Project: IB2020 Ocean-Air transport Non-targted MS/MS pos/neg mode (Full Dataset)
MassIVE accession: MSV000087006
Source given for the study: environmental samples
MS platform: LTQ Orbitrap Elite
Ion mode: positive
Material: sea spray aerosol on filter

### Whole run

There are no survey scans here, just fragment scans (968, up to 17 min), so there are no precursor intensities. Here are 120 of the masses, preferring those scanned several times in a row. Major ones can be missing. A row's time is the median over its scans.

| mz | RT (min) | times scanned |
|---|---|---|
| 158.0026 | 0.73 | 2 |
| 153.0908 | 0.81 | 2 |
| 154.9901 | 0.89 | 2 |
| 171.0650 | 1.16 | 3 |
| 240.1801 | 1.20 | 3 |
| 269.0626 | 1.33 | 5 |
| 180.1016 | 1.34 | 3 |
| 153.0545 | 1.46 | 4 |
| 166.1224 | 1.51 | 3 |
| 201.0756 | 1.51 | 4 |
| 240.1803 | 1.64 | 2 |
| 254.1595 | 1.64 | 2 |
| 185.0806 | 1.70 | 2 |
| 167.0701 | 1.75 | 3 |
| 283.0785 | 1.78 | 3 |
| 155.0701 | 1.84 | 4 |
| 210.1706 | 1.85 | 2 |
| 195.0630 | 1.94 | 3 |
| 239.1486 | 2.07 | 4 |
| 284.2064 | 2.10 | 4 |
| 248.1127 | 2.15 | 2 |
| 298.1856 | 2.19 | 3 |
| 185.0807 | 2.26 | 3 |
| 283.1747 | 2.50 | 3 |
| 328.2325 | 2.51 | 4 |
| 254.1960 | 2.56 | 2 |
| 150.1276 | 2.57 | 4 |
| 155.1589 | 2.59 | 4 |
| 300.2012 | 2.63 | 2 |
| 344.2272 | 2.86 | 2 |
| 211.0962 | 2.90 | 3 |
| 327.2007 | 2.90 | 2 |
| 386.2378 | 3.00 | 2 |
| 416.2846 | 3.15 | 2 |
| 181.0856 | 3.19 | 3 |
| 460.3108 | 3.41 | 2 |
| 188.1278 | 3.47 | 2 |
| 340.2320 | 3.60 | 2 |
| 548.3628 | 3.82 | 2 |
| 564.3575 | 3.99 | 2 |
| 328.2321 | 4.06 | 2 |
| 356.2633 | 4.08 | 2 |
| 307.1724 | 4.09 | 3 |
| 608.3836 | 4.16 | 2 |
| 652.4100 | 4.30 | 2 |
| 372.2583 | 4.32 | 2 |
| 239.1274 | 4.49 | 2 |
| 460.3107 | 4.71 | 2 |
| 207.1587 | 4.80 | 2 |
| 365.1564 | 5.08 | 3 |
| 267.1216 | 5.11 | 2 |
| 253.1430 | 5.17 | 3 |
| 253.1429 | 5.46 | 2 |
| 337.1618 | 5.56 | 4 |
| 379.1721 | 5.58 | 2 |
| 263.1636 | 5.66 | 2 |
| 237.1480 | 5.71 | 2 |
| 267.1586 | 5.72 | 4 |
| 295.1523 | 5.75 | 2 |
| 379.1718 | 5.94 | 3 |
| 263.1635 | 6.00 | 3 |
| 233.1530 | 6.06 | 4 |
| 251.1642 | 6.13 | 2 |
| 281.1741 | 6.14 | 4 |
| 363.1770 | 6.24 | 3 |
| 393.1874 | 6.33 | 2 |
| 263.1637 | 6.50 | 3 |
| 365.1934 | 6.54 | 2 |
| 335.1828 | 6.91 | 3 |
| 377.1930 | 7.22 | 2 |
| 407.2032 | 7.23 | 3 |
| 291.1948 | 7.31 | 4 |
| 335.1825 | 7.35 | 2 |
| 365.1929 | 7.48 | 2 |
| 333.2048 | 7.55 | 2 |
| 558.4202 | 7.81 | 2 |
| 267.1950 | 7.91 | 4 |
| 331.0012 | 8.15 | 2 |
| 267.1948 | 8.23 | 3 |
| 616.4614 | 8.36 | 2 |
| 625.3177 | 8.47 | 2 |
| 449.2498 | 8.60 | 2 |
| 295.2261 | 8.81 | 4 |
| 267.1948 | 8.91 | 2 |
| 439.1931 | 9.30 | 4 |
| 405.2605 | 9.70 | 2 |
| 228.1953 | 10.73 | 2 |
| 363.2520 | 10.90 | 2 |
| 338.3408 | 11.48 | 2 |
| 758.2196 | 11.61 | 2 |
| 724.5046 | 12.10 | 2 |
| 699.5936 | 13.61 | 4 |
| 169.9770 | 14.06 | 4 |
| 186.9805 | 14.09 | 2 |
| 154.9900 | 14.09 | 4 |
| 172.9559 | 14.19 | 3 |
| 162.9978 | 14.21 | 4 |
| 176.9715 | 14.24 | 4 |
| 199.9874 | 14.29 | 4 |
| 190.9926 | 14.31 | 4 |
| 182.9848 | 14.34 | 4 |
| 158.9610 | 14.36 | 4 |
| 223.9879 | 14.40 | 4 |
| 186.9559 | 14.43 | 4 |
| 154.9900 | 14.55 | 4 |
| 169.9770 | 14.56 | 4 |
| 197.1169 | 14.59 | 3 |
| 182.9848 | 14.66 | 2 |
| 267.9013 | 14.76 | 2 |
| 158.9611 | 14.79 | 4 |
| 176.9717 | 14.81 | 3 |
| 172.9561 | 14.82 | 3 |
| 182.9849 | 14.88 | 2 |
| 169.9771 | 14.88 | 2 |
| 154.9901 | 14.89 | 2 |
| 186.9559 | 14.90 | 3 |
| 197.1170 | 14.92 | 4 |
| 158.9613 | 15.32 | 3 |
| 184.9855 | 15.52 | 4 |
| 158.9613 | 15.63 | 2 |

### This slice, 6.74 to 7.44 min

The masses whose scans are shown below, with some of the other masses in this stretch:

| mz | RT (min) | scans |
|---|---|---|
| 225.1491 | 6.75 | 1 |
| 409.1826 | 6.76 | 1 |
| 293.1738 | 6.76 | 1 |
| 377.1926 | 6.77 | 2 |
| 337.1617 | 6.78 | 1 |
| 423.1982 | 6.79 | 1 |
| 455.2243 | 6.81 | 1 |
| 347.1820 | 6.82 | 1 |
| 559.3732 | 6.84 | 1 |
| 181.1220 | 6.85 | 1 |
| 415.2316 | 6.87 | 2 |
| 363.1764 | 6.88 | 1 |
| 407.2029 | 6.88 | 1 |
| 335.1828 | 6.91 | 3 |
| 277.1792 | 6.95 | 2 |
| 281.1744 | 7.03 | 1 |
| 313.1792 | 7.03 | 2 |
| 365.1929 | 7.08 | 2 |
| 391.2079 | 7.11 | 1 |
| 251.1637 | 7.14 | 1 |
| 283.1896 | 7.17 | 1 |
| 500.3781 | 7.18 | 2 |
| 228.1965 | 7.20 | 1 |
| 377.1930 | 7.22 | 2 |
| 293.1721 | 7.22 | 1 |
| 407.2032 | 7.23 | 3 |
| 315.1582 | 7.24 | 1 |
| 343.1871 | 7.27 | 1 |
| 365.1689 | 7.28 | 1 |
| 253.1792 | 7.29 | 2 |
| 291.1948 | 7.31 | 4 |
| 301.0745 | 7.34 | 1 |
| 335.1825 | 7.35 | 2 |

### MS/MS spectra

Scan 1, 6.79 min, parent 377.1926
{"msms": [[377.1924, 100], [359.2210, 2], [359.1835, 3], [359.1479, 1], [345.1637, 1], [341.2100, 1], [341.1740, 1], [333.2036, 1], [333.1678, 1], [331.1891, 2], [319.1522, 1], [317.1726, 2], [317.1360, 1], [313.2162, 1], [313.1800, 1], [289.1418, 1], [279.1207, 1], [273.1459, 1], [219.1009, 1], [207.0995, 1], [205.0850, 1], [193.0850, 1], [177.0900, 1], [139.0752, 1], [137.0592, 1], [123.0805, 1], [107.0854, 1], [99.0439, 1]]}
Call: Best ion formula, uncertain: C19H30NaO6+. This scan alone may not settle the call.
Peaks: 377.1924 C19H30NaO6+ precursor; 317.1726 C19H25O4+; 289.1418 C17H21O4+; 279.1207 C15H19O5+; 273.1459 C15H22NaO3+; 219.1009 C13H15O3+; 205.0850 C12H13O3+; 193.0850 C11H13O3+; 177.0900 C11H13O2+; 139.0752 C8H11O2+; 137.0592 C8H9O2+; 123.0805 C8H11O+; 107.0854 C8H11+; 99.0439 C5H7O2+

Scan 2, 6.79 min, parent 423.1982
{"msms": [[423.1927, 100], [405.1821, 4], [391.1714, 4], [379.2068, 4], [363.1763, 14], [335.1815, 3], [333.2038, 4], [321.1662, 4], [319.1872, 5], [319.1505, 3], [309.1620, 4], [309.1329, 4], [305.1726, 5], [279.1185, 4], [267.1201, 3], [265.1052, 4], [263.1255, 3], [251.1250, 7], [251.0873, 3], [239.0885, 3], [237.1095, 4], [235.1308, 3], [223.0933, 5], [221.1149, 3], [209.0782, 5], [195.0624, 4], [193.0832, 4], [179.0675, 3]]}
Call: Neutral losses: CH4O to 391.1714, CO2 to 379.2068, C2H4O2 to 363.1763. No formula scored well. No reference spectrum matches.

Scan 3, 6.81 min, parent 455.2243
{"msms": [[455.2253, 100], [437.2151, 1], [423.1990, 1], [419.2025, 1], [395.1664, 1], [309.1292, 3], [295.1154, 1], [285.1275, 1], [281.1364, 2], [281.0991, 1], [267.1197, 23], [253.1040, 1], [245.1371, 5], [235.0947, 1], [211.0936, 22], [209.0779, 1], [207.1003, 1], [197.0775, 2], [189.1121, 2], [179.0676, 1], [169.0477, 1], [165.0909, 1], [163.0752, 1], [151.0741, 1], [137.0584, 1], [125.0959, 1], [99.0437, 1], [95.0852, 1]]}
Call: Ion C21H36NaO9+, likely [M+Na]+ of C21H36O9; structure open.
Peaks: 455.2253 C21H36NaO9+ precursor; 395.1664 C18H28NaO8+; 309.1292 C14H22NaO6+; 281.1364 C15H21O5+; 281.0991 C12H18NaO6+; 267.1197 C12H20NaO5+; 245.1371 C12H21O5+; 211.0936 C9H16NaO4+; 209.0779 C9H14NaO4+; 207.1003 C12H15O3+; 197.0775 C8H14NaO4+; 189.1121 C9H17O4+; 179.0676 C8H12NaO3+; 163.0752 C10H11O2+; 151.0741 C9H11O2+; 137.0584 C8H9O2+; 125.0959 C8H13O+; 95.0852 C7H11+

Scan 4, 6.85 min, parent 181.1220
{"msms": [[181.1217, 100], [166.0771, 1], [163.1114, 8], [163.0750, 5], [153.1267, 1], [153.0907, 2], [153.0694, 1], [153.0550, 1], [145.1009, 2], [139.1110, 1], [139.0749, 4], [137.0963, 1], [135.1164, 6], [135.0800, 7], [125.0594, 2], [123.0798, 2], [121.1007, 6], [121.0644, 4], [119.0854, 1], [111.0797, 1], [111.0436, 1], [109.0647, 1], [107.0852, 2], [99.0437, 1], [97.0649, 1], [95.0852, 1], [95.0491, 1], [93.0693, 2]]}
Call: Composition C11H17O2+; not identified further.
Possible structures for C11H16O2 [M+H]+ (probability): 0.27 Dihydroactinidiolide, CC1(C)CCCC2(C)OC(=O)C=C12; 0.03 4,4-dimethyl-2-(2-oxopropyl)cyclohex-2-en-1-one, CC(=O)CC1=CC(C)(C)CCC1=O; 0.70 something else
Peaks: 181.1217 C11H17O2+ precursor; 163.1114 C11H15O+; 153.1267 C10H17O+; 153.0907 C9H13O2+; 145.1009 C11H13+; 139.1110 C9H15O+; 139.0749 C8H11O2+; 137.0963 C9H13O+; 135.1164 C10H15+; 135.0800 C9H11O+; 125.0594 C7H9O2+; 123.0798 C8H11O+; 121.1007 C9H13+; 121.0644 C8H9O+; 119.0854 C9H11+; 111.0797 C7H11O+; 111.0436 C6H7O2+; 109.0647 C7H9O+; 107.0852 C8H11+; 99.0437 C5H7O2+; 97.0649 C6H9O+; 95.0852 C7H11+; 95.0491 C6H7O+; 93.0693 C7H9+

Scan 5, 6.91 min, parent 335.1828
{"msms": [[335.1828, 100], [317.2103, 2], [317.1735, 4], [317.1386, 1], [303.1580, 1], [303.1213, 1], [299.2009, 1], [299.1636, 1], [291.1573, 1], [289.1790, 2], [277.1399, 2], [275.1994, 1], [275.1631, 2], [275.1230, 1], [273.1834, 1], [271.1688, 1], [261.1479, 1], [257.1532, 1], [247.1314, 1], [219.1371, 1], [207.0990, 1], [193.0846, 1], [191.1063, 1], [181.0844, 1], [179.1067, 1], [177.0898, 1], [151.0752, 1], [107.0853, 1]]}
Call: Best ion formula, uncertain: C17H28NaO5+. This scan alone may not settle the call.
Peaks: 335.1828 C17H28NaO5+ precursor; 277.1399 C14H22NaO4+; 275.1631 C17H23O3+; 261.1479 C16H21O3+; 257.1532 C17H21O2+; 247.1314 C15H19O3+; 219.1371 C14H19O2+; 207.0990 C10H16NaO3+; 193.0846 C11H13O3+; 191.1063 C12H15O2+; 181.0844 C10H13O3+; 179.1067 C11H15O2+; 177.0898 C11H13O2+; 151.0752 C9H11O2+; 107.0853 C8H11+

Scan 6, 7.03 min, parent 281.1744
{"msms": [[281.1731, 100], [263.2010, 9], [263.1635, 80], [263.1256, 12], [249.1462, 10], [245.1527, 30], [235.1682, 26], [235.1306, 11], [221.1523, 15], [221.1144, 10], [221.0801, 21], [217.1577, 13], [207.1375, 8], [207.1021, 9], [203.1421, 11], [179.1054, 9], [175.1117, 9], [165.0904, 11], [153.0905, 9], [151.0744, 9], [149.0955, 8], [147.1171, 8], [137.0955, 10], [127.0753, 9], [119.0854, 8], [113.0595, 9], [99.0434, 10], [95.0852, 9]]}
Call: Composition C16H25O4+; not identified further.
Possible structures for C16H24O4 [M+H]+ (probability): 0.05 C=C1OC2OC3(C)CCC4C(C)CCC(C1C)C24OO3; 0.05 CC1=COC2OC3(C)CCC4C(C)CCC1(C)C24OO3; 0.03 cyclohexadecane-1,2,9,10-tetrone, O=C1CCCCCCC(=O)C(=O)CCCCCCC1=O; 0.03 CC1CCC2C(C)C(=O)OC3CC4(C)CCC1C32OO4; 0.84 something else
Peaks: 281.1731 C16H25O4+ precursor; 263.1635 C16H23O3+; 245.1527 C16H21O2+; 235.1682 C15H23O2+; 221.1523 C14H21O2+; 217.1577 C15H21O+; 207.1375 C13H19O2+; 203.1421 C14H19O+; 179.1054 C11H15O2+; 175.1117 C12H15O+; 165.0904 C10H13O2+; 153.0905 C9H13O2+; 151.0744 C9H11O2+; 149.0955 C10H13O+; 147.1171 C11H15+; 137.0955 C9H13O+; 127.0753 C7H11O2+; 119.0854 C9H11+; 113.0595 C6H9O2+; 99.0434 C5H7O2+; 95.0852 C7H11+

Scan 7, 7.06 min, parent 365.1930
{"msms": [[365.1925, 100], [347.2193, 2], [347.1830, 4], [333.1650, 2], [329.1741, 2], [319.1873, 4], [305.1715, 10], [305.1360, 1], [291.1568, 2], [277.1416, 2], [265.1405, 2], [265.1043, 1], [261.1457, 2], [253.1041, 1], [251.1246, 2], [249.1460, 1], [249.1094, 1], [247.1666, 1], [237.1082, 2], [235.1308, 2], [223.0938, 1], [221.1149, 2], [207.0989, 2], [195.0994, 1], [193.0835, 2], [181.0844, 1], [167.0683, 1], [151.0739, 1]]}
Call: Best ion formula, uncertain: C18H30NaO6+.
Peaks: 365.1925 C18H30NaO6+ precursor; 333.1650 C17H26NaO5+; 319.1873 C17H28NaO4+; 305.1715 C16H26NaO4+; 277.1416 C16H21O4+; 265.1405 C13H22NaO4+; 265.1043 C12H18NaO5+; 261.1457 C14H22NaO3+; 253.1041 C11H18NaO5+; 251.1246 C12H20NaO4+; 249.1460 C13H22NaO3+; 249.1094 C12H18NaO4+; 247.1666 C14H24NaO2+; 237.1082 C11H18NaO4+; 223.0938 C10H16NaO4+; 221.1149 C11H18NaO3+; 207.0989 C10H16NaO3+; 195.0994 C9H16NaO3+; 193.0835 C9H14NaO3+; 181.0844 C10H13O3+; 151.0739 C9H11O2+

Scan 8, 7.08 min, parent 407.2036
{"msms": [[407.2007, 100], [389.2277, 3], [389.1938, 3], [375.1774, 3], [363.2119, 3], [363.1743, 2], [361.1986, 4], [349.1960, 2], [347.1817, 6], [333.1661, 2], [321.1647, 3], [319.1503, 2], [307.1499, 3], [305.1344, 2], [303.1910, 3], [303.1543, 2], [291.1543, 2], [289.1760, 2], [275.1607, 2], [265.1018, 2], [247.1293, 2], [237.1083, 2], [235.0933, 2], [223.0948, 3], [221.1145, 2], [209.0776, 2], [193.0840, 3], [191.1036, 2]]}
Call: Ion C20H32NaO7+, likely [M+Na]+ of C20H32O7; structure open.
Peaks: 407.2007 C20H32NaO7+ precursor; 375.1774 C19H28NaO6+; 363.2119 C19H32NaO5+; 347.1817 C18H28NaO5+; 333.1661 C17H26NaO5+; 319.1503 C16H24NaO5+; 307.1499 C15H24NaO5+; 305.1344 C15H22NaO5+; 303.1910 C17H28NaO3+; 289.1760 C16H26NaO3+; 275.1607 C15H24NaO3+; 247.1293 C13H20NaO3+; 237.1083 C11H18NaO4+; 235.0933 C11H16NaO4+; 223.0948 C12H15O4+; 221.1145 C11H18NaO3+; 209.0776 C9H14NaO4+; 191.1036 C10H16NaO2+

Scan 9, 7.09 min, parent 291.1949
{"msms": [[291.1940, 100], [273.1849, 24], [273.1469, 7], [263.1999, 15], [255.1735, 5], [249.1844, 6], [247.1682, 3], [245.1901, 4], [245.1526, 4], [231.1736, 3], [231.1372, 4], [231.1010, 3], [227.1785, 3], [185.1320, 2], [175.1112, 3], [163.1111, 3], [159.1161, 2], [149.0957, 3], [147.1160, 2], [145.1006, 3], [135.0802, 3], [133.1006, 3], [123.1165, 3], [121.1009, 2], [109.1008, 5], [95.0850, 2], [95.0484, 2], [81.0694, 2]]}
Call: Composition C18H27O3+; not identified further.
Peaks: 291.1940 C18H27O3+ precursor; 263.1999 C17H27O2+; 255.1735 C18H23O+; 249.1844 C16H25O2+; 247.1682 C16H23O2+; 245.1526 C16H21O2+; 231.1736 C16H23O+; 231.1372 C15H19O2+; 227.1785 C17H23+; 185.1320 C14H17+; 175.1112 C12H15O+; 163.1111 C11H15O+; 159.1161 C12H15+; 149.0957 C10H13O+; 147.1160 C11H15+; 145.1006 C11H13+; 135.0802 C9H11O+; 133.1006 C10H13+; 123.1165 C9H15+; 121.1009 C9H13+; 109.1008 C8H13+; 95.0850 C7H11+; 95.0484 C6H7O+; 81.0694 C6H9+

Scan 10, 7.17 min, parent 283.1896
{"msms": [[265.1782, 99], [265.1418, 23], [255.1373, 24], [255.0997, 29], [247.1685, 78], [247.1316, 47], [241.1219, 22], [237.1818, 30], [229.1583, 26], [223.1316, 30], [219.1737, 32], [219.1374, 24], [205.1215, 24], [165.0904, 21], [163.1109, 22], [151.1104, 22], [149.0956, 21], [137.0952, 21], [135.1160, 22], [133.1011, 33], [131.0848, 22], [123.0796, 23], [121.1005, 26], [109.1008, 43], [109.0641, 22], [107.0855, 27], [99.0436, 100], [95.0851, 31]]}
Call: Ion C16H27O4+, likely [M+H]+ of C16H26O4; structure open.
Peaks: 265.1782 C16H25O3+; 247.1685 C16H23O2+; 229.1583 C16H21O+; 223.1316 C13H19O3+; 219.1737 C15H23O+; 219.1374 C14H19O2+; 205.1215 C13H17O2+; 165.0904 C10H13O2+; 163.1109 C11H15O+; 151.1104 C10H15O+; 149.0956 C10H13O+; 137.0952 C9H13O+; 135.1160 C10H15+; 133.1011 C10H13+; 131.0848 C10H11+; 123.0796 C8H11O+; 121.1005 C9H13+; 109.1008 C8H13+; 109.0641 C7H9O+; 107.0855 C8H11+; 99.0436 C5H7O2+; 95.0851 C7H11+

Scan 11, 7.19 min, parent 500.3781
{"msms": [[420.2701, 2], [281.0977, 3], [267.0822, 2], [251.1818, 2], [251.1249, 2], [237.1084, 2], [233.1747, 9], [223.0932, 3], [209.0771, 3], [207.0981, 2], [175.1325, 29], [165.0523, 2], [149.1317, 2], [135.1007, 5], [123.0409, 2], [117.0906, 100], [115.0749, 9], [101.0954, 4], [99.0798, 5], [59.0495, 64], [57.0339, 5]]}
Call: [M+NH4]+ of C24H50O9, probably PPG (8), CC(O)COC(C)COC(C)COC(C)COC(C)COC(C)COC(C)COC(C)CO. Likely class: Organooxygen compounds.
Possible structures for C24H50O9 [M+NH4]+ (probability): 0.71 PPG (8), CC(O)COC(C)COC(C)COC(C)COC(C)COC(C)COC(C)COC(C)CO; 0.06 CC(O)COC(C)COC(C)COC(C)COCC(C)OCC(C)OCC(C)OCC(C)O; 0.23 something else
Peaks: 233.1747 C12H25O4+; 175.1325 C9H19O3+; 135.1007 C6H15O3+; 117.0906 C6H13O2+; 115.0749 C6H11O2+; 99.0798 C6H11O+; 59.0495 C3H7O+; 57.0339 C3H5O+

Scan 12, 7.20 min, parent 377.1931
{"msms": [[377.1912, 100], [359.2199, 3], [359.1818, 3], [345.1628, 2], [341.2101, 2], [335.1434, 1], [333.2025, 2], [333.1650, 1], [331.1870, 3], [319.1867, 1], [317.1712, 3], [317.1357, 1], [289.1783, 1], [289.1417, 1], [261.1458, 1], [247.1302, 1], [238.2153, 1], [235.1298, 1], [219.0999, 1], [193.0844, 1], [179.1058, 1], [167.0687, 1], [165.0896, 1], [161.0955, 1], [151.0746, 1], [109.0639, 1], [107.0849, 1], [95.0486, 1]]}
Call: Best ion formula, uncertain: C19H30NaO6+. This scan alone may not settle the call.
Peaks: 377.1912 C19H30NaO6+ precursor; 359.1818 C19H28NaO5+; 333.2025 C18H30NaO4+; 333.1650 C17H26NaO5+; 331.1870 C18H28NaO4+; 319.1867 C17H28NaO4+; 317.1712 C17H26NaO4+; 317.1357 C16H22NaO5+; 289.1783 C18H25O3+; 289.1417 C17H21O4+; 261.1458 C14H22NaO3+; 247.1302 C13H20NaO3+; 235.1298 C12H20NaO3+; 219.0999 C13H15O3+; 193.0844 C11H13O3+; 179.1058 C11H15O2+; 167.0687 C9H11O3+; 165.0896 C10H13O2+; 161.0955 C11H13O+; 151.0746 C9H11O2+; 109.0639 C7H9O+; 107.0849 C8H11+; 95.0486 C6H7O+

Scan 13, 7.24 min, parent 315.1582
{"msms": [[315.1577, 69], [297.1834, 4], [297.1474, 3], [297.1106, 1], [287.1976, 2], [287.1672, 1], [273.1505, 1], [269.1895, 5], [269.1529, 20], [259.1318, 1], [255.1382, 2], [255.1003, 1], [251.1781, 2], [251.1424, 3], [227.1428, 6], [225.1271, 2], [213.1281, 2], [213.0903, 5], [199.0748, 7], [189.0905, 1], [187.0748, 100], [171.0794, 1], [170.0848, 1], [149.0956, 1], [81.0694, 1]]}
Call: Composition C19H23O4+; not identified further. Likely class: Prenol lipids.
Peaks: 315.1577 C19H23O4+ precursor; 269.1529 C18H21O2+; 227.1428 C16H19O+; 213.0903 C14H13O2+; 199.0748 C13H11O2+; 187.0748 C12H11O2+

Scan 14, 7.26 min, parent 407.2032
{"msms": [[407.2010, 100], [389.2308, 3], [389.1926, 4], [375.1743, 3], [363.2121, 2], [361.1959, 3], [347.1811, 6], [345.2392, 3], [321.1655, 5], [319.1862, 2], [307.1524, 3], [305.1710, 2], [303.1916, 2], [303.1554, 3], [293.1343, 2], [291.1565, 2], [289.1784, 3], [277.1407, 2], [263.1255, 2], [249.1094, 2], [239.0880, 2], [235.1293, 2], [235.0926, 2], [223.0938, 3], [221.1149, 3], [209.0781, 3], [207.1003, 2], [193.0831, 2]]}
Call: Ion C20H32NaO7+, likely [M+Na]+ of C20H32O7; structure open.
Peaks: 407.2010 C20H32NaO7+ precursor; 389.1926 C20H30NaO6+; 363.2121 C19H32NaO5+; 347.1811 C18H28NaO5+; 321.1655 C16H26NaO5+; 319.1862 C17H28NaO4+; 307.1524 C17H23O5+; 305.1710 C16H26NaO4+; 303.1916 C17H28NaO3+; 303.1554 C16H24NaO4+; 293.1343 C14H22NaO5+; 291.1565 C15H24NaO4+; 289.1784 C18H25O3+; 277.1407 C14H22NaO4+; 249.1094 C12H18NaO4+; 239.0880 C10H16NaO5+; 235.1293 C12H20NaO3+; 235.0926 C11H16NaO4+; 223.0938 C10H16NaO4+; 221.1149 C11H18NaO3+; 209.0781 C9H14NaO4+; 207.1003 C12H15O3+; 193.0831 C9H14NaO3+

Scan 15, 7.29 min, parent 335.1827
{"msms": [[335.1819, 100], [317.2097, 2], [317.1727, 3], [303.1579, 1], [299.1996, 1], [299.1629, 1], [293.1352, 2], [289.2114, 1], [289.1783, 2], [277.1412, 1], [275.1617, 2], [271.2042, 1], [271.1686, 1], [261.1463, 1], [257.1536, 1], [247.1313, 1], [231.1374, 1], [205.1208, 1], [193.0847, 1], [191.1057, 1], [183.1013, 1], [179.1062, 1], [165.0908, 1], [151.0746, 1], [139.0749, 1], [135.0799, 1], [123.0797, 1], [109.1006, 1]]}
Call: Best ion formula, uncertain: C17H28NaO5+. This scan alone may not settle the call.
Peaks: 335.1819 C17H28NaO5+ precursor; 293.1352 C14H22NaO5+; 275.1617 C15H24NaO3+; 257.1536 C17H21O2+; 247.1313 C15H19O3+; 231.1374 C15H19O2+; 205.1208 C13H17O2+; 193.0847 C11H13O3+; 191.1057 C12H15O2+; 183.1013 C10H15O3+; 179.1062 C11H15O2+; 165.0908 C10H13O2+; 151.0746 C9H11O2+; 139.0749 C8H11O2+; 135.0799 C9H11O+; 123.0797 C8H11O+; 109.1006 C8H13+

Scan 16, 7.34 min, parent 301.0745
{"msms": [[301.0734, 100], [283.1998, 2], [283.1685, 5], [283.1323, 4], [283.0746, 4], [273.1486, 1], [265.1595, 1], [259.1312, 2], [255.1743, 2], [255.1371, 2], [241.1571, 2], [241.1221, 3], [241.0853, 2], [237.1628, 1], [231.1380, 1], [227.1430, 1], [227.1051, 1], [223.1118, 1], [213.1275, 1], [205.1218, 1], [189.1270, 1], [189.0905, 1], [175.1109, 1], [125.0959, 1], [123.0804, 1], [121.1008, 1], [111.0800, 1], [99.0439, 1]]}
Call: Fragments with one fitting formula: 125.0959 C8H13O+, 123.0804 C8H11O+, 121.1008 C9H13+, 111.0800 C7H11O+, 99.0439 C5H7O2+. No formula scored well. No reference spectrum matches.

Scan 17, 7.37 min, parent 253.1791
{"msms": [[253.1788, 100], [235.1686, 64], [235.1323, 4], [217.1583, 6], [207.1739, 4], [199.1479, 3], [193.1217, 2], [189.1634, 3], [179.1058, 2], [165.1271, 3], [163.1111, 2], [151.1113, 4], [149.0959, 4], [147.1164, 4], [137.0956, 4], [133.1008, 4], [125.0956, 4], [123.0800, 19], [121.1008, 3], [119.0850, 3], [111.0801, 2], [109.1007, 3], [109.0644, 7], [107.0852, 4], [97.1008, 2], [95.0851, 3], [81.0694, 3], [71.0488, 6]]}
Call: Ion C15H25O3+, likely [M+H]+ of C15H24O3; structure open.
Possible structures for C15H24O3 [M+H]+ (probability): 0.08 9-(3,5-dimethylfuran-2-yl)-nonanoic acid, Cc1cc(C)c(CCCCCCCCC(=O)O)o1; 0.04 3-Methyl-5-propyl-2-furanheptanoic acid, CCCc1cc(C)c(CCCCCCC(=O)O)o1; 0.88 something else
Peaks: 253.1788 C15H25O3+ precursor; 235.1686 C15H23O2+; 217.1583 C15H21O+; 207.1739 C14H23O+; 199.1479 C15H19+; 189.1634 C14H21+; 165.1271 C11H17O+; 151.1113 C10H15O+; 149.0959 C10H13O+; 147.1164 C11H15+; 137.0956 C9H13O+; 133.1008 C10H13+; 125.0956 C8H13O+; 123.0800 C8H11O+; 121.1008 C9H13+; 119.0850 C9H11+; 109.1007 C8H13+; 109.0644 C7H9O+; 107.0852 C8H11+; 95.0851 C7H11+; 81.0694 C6H9+; 71.0488 C4H7O+

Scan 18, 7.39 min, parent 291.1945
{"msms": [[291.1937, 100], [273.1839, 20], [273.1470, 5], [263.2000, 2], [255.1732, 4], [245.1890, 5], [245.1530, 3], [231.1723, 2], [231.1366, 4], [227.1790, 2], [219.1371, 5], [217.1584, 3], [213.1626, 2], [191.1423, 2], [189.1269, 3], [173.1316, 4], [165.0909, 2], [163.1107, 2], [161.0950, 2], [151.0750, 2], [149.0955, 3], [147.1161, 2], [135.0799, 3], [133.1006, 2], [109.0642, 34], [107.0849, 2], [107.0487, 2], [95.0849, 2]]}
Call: Composition C18H27O3+; not identified further.
Peaks: 291.1937 C18H27O3+ precursor; 273.1839 C18H25O2+; 263.2000 C17H27O2+; 255.1732 C18H23O+; 245.1890 C17H25O+; 245.1530 C16H21O2+; 231.1366 C15H19O2+; 227.1790 C17H23+; 219.1371 C14H19O2+; 217.1584 C15H21O+; 213.1626 C16H21+; 191.1423 C13H19O+; 189.1269 C13H17O+; 173.1316 C13H17+; 165.0909 C10H13O2+; 163.1107 C11H15O+; 161.0950 C11H13O+; 151.0750 C9H11O2+; 149.0955 C10H13O+; 147.1161 C11H15+; 135.0799 C9H11O+; 133.1006 C10H13+; 109.0642 C7H9O+; 107.0849 C8H11+; 107.0487 C7H7O+; 95.0849 C7H11+

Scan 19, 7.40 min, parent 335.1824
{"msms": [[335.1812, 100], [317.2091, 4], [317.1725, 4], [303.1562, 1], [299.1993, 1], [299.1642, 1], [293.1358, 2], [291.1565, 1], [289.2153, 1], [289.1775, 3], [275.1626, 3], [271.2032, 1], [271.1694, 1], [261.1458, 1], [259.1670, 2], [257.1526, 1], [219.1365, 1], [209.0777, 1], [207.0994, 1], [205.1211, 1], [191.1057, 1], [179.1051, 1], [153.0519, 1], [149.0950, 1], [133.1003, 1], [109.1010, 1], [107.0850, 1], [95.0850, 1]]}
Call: Best ion formula, uncertain: C17H28NaO5+. This scan alone may not settle the call.
Peaks: 335.1812 C17H28NaO5+ precursor; 303.1562 C16H24NaO4+; 293.1358 C14H22NaO5+; 291.1565 C15H24NaO4+; 275.1626 C17H23O3+; 261.1458 C14H22NaO3+; 257.1526 C17H21O2+; 219.1365 C14H19O2+; 209.0777 C9H14NaO4+; 205.1211 C13H17O2+; 191.1057 C12H15O2+; 179.1051 C11H15O2+; 153.0519 C6H10NaO3+; 149.0950 C10H13O+; 133.1003 C10H13+; 109.1010 C8H13+; 107.0850 C8H11+; 95.0850 C7H11+

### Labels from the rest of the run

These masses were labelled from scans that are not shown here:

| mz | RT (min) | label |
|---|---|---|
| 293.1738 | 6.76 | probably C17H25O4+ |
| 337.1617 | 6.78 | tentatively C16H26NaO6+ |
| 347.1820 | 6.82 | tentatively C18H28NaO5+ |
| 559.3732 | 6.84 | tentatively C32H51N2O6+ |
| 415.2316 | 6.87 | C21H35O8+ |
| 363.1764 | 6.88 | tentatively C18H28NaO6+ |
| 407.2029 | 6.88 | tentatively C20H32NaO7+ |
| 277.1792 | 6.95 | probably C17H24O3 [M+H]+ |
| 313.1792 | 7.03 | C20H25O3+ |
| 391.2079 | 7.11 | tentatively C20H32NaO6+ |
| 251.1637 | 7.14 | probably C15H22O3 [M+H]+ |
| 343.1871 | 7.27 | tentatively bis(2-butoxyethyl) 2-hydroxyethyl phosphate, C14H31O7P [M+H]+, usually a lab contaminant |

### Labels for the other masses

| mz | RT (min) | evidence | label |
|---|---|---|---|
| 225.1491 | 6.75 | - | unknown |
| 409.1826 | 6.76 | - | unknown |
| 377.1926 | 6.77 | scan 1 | tentatively C19H30NaO6+ |
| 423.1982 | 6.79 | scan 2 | unknown |
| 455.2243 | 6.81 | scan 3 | probably C21H36O9 [M+Na]+ |
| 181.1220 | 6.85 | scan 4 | C11H17O2+ |
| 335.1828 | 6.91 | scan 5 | tentatively C17H28NaO5+ |
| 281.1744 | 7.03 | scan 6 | C16H25O4+ |
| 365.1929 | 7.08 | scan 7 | tentatively C18H30NaO6+ |
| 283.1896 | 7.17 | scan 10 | probably C16H26O4 [M+H]+ |
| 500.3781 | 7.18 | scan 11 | likely PPG (8), C24H50O9 [M+NH4]+, usually a lab contaminant |
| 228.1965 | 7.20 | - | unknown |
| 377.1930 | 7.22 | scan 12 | tentatively C19H30NaO6+ |
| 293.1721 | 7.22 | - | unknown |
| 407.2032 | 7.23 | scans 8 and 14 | probably C20H32O7 [M+Na]+ |
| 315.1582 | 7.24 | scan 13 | C19H23O4+ |
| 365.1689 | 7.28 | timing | probably [M+Na]+ of the molecule that gives 343.1871 (tentatively bis(2-butoxyethyl) 2-hydroxyethyl phosphate), usually a lab contaminant |
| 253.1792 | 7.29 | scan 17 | probably C15H24O3 [M+H]+ |
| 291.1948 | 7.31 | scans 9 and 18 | C18H27O3+ |
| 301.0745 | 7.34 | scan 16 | unknown |
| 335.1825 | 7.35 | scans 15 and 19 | tentatively C17H28NaO5+ |

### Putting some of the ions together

- At 7.27 min, 2 masses probably come from one molecule, tentatively bis(2-butoxyethyl) 2-hydroxyethyl phosphate (C14H31O7P), usually a lab contaminant: 343.1871 [M+H]+ and 365.1689 [M+Na]+.